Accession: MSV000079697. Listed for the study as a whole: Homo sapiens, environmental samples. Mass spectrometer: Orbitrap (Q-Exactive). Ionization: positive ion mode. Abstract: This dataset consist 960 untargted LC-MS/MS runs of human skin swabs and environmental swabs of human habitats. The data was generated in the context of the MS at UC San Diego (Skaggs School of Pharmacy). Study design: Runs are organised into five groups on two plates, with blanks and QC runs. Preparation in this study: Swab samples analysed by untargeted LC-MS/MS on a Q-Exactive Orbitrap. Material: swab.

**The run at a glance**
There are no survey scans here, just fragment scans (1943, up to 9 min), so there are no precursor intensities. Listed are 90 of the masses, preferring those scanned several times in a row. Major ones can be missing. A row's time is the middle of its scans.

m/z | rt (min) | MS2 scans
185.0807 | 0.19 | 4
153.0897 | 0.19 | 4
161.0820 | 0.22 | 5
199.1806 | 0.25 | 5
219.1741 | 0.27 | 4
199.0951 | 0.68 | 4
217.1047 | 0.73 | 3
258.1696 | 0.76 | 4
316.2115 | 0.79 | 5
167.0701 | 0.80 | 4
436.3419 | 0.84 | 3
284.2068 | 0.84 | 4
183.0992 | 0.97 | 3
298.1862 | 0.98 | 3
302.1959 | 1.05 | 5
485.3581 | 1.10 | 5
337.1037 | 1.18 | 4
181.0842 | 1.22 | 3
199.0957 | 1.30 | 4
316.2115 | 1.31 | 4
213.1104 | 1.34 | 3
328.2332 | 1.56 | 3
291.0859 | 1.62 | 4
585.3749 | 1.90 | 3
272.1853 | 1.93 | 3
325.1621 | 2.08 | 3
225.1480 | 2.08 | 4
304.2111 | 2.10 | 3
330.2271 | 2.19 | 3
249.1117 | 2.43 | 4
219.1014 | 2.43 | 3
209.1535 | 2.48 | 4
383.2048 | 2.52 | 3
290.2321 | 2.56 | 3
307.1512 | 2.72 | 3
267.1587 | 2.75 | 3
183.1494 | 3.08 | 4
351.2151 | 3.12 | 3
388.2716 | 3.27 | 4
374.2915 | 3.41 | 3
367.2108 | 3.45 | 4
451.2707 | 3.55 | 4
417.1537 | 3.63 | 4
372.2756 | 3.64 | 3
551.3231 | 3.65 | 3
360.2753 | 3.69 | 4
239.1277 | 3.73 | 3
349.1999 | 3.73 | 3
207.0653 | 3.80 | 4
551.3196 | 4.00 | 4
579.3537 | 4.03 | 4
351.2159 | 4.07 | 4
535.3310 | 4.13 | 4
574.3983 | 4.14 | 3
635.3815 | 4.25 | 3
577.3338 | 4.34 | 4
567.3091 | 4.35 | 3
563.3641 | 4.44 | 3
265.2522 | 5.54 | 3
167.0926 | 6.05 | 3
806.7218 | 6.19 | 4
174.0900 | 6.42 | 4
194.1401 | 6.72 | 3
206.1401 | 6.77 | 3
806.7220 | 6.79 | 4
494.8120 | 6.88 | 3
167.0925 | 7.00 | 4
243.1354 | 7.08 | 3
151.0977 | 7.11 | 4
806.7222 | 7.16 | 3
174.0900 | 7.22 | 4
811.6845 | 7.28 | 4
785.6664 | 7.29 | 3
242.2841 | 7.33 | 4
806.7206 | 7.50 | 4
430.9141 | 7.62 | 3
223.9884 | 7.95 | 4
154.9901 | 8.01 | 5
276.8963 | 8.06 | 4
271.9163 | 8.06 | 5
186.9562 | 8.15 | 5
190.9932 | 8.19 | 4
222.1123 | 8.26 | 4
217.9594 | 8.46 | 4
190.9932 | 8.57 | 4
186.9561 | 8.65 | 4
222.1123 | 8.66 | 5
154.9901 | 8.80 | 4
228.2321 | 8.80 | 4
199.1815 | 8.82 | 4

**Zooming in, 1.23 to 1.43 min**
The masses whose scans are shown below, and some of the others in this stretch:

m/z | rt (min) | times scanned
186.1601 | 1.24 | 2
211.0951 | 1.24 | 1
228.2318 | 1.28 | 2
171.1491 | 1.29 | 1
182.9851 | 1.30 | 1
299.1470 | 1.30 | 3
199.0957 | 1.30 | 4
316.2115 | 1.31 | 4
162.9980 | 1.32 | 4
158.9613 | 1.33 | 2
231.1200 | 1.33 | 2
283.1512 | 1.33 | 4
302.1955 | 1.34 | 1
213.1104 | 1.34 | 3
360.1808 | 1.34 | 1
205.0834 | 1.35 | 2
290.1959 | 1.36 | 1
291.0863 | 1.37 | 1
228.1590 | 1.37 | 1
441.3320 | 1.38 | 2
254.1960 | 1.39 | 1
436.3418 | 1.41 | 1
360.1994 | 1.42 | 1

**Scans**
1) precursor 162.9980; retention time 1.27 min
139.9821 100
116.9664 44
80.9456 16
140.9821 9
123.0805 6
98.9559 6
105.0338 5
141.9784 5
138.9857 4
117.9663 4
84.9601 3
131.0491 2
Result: Reads as inorganic or metal-containing ion.

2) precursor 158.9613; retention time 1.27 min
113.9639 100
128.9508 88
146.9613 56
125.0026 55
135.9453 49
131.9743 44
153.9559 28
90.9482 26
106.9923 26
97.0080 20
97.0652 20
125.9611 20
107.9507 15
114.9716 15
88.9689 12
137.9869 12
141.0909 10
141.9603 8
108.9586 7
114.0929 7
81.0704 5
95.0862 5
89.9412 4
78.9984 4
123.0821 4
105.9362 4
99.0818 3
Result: Reads as salt cluster ion.

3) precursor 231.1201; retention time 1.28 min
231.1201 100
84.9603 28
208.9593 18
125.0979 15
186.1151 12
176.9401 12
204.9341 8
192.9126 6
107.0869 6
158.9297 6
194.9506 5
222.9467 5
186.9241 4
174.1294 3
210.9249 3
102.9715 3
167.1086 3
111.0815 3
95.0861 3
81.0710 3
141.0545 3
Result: The ion is C9H20NaO5+. This ion alone may not settle the call.

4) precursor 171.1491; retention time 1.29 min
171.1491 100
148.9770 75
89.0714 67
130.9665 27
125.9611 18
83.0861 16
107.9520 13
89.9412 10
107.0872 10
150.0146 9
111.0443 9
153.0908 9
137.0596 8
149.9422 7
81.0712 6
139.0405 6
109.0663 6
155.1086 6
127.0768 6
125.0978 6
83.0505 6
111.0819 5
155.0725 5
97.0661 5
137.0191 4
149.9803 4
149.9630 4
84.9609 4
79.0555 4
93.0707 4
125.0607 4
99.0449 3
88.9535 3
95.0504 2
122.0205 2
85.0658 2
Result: Tentative composition C9H19N2O+.

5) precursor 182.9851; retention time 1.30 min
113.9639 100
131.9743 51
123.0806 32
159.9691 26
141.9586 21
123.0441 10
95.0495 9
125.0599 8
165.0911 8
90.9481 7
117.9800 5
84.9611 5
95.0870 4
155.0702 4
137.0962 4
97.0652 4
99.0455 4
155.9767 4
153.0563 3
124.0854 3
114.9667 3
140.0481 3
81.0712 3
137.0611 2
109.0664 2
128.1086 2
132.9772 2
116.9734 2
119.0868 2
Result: Reads as iron adduct ion (FeC5H7N2O2+). This scan alone may not settle the call.

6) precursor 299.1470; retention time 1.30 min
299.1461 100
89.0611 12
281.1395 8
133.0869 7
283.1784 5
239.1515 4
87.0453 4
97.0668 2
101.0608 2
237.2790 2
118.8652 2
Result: Tentative composition C13H24NaO6+. This scan alone may not settle the call.

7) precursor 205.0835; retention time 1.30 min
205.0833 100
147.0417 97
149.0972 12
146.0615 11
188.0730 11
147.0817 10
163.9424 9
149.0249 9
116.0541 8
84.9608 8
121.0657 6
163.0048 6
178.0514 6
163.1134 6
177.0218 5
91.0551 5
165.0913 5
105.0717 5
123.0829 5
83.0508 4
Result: Tentative composition C10H14NaO3+. This scan alone may not settle the call.
Peak assignments:
- m/z 91.0551 C7H7+ (loss of C3H7NaO3)
- m/z 121.0657 C8H9O+ (loss of C2H5NaO2)
- m/z 147.0417 C7H8NaO2+ (loss of C3H6O)
- m/z 147.0817 C10H11O+
- m/z 165.0913 C10H13O2+ (loss of HNaO)
- m/z 205.0833 C10H14NaO3+ (precursor)

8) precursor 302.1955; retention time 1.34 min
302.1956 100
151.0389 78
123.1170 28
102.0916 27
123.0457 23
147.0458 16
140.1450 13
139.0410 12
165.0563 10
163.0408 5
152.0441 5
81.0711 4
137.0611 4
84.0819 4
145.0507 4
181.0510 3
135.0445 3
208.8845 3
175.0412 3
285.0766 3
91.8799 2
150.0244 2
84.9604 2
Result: [M+H]+ of C15H27NO5; best candidate, uncertain: CC1(C)CC(OC(=O)CCC(=O)O)CC(C)(C)N1CCO. This scan alone may not settle the call.
Candidates for C15H27NO5 [M+H]+, with the chance of each:
- CC1(C)CC(OC(=O)CCC(=O)O)CC(C)(C)N1CCO 0.66
- something else 0.34
Peak assignments:
- m/z 84.0819 C5H10N+
- m/z 102.0916 C5H12NO+
- m/z 123.1170 C9H15+ (loss of C6H13NO5)
- m/z 145.0507 C6H9O4+ (loss of C9H19NO)
- m/z 151.0389 C8H7O3+
- m/z 302.1956 C15H28NO5+ (precursor)

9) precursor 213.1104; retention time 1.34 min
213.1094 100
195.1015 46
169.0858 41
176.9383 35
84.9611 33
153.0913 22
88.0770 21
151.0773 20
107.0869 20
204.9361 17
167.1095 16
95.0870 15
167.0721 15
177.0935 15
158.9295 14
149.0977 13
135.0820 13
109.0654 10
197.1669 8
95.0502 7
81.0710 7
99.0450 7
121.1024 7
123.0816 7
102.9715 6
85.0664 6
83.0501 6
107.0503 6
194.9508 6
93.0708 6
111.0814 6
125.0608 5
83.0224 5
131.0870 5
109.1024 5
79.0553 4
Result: Mass differences fit H2O to 195.1015. No formula scored well. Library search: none.

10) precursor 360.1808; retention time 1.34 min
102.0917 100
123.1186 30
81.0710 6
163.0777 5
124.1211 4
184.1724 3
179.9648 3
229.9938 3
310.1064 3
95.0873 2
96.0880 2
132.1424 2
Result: Tentative composition C20H26NO5+. Class: Benzene and substituted derivatives. This scan alone may not settle the call.
Peak assignments:
- m/z 81.0710 C6H9+

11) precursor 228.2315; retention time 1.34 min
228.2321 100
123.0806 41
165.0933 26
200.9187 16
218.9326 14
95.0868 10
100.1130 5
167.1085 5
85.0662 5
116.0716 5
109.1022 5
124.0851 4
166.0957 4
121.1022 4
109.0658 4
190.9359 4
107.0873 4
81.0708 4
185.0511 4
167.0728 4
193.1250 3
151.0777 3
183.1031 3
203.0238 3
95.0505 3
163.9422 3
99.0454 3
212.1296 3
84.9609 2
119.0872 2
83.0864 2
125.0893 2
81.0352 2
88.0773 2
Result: Tentative composition C14H30NO+. The call may need more than this one scan.

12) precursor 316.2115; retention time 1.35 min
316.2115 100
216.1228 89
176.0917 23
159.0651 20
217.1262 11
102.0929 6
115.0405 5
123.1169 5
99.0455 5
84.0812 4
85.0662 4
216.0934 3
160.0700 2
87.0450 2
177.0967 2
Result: [M+H]+ of C16H29NO5; best candidate, uncertain: COC(=O)CCC(=O)OCCN1C(C)(C)CC(O)CC1(C)C.
Candidates for C16H29NO5 [M+H]+, with the chance of each:
- COC(=O)CCC(=O)OCCN1C(C)(C)CC(O)CC1(C)C 0.65
- C=C(CC(=O)OC)OOCCN1C(C)(C)CC(O)CC1(C)C 0.06
- COC(=O)CCC(=O)OCCN1C(C)(C)CCC(O)C1(C)C 0.03
- something else 0.26
Peak assignments:
- m/z 84.0812 C5H10N+
- m/z 123.1169 C9H15+ (loss of C7H15NO5)
- m/z 159.0651 C7H11O4+ (loss of C9H19NO)
- m/z 176.0917 C7H14NO4+ (loss of C9H16O)
- m/z 216.1228 C10H18NO4+ (loss of C6H12O)
- m/z 316.2115 C16H30NO5+ (precursor)

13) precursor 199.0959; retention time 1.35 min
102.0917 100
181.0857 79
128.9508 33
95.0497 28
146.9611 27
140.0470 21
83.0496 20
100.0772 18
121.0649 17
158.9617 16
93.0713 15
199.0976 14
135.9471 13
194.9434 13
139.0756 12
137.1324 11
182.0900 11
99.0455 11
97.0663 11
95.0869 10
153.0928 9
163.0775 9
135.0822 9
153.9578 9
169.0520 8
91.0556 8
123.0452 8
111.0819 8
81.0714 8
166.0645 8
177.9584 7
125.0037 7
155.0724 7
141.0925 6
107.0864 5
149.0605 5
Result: The ion is C10H15O4+. This scan alone may not settle the call.

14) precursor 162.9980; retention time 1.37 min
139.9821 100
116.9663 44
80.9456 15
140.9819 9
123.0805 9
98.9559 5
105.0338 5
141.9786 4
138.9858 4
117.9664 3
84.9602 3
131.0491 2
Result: Reads as inorganic or metal-containing ion.

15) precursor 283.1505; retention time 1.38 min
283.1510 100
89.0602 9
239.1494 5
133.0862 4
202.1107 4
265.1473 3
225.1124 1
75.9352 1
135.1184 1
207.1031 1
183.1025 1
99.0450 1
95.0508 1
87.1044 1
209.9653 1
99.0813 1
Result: Tentative composition C13H24NaO5+.
Peak assignments:
- m/z 89.0602 C4H9O2+ (loss of C9H15NaO3)
- m/z 99.0450 C5H7O2+ (loss of C8H17NaO3)
- m/z 99.0813 C6H11O+ (loss of C7H13NaO4)
- m/z 133.0862 C6H13O3+ (loss of C7H11NaO2)
- m/z 183.1025 C10H15O3+
- m/z 283.1510 C13H24NaO5+ (precursor)

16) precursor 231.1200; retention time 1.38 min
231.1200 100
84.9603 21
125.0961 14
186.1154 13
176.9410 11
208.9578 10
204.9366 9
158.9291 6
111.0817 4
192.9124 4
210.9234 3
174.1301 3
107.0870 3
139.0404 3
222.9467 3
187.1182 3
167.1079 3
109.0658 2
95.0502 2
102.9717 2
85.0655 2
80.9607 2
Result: Tentative composition C9H20NaO5+. This ion alone may not settle the call.

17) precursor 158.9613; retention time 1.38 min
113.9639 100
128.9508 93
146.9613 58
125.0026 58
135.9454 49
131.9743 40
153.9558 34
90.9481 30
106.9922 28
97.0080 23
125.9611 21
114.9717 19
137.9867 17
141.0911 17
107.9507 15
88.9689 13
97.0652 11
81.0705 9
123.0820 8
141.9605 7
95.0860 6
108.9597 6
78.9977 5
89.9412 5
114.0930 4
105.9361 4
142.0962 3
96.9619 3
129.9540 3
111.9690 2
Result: Reads as salt cluster ion.

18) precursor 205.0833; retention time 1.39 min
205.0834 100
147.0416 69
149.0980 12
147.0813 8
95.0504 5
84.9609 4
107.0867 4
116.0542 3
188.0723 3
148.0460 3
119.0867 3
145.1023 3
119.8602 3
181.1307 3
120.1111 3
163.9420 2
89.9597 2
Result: Tentative composition C10H14NaO3+. This scan alone may not settle the call.
Peak assignments:
- m/z 107.0867 C8H11+ (loss of C2H3NaO3)
- m/z 119.0867 C9H11+ (loss of CH3NaO3)
- m/z 147.0416 C7H8NaO2+ (loss of C3H6O)
- m/z 147.0813 C10H11O+
- m/z 205.0834 C10H14NaO3+ (precursor)

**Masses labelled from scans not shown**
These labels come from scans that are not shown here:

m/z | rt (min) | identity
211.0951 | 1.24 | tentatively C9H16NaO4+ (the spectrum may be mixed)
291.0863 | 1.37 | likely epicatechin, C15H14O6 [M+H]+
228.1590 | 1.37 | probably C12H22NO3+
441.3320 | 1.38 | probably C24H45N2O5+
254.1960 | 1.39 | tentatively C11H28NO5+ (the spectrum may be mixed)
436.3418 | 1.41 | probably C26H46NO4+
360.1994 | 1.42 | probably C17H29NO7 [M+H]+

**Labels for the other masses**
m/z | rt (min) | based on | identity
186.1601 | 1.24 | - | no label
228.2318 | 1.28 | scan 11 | tentatively C14H30NO+
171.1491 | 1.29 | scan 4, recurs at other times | tentatively C9H19N2O+ (perhaps background, or a peak's tail)
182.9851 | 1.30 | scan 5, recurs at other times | probably an iron adduct ion (perhaps background, or a peak's tail)
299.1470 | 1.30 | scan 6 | tentatively C13H24NaO6+
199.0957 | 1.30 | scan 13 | probably C10H15O4+
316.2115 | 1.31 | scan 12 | tentatively COC(=O)CCC(=O)OCCN1C(C)(C)CC(O)CC1(C)C, C16H29NO5 [M+H]+, usually a lab contaminant
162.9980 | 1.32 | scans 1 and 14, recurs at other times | probably an inorganic or metal-containing ion (perhaps background, or a peak's tail)
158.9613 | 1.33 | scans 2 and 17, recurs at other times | probably a salt cluster ion (perhaps background, or a peak's tail)
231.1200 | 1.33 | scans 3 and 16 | probably C9H20NaO5+
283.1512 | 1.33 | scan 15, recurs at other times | tentatively C13H24NaO5+ (perhaps background, or a peak's tail)
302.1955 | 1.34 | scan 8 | tentatively CC1(C)CC(OC(=O)CCC(=O)O)CC(C)(C)N1CCO, C15H27NO5 [M+H]+, usually a lab contaminant
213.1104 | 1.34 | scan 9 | no label
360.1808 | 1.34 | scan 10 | tentatively C20H26NO5+
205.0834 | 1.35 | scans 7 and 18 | tentatively C10H14NaO3+
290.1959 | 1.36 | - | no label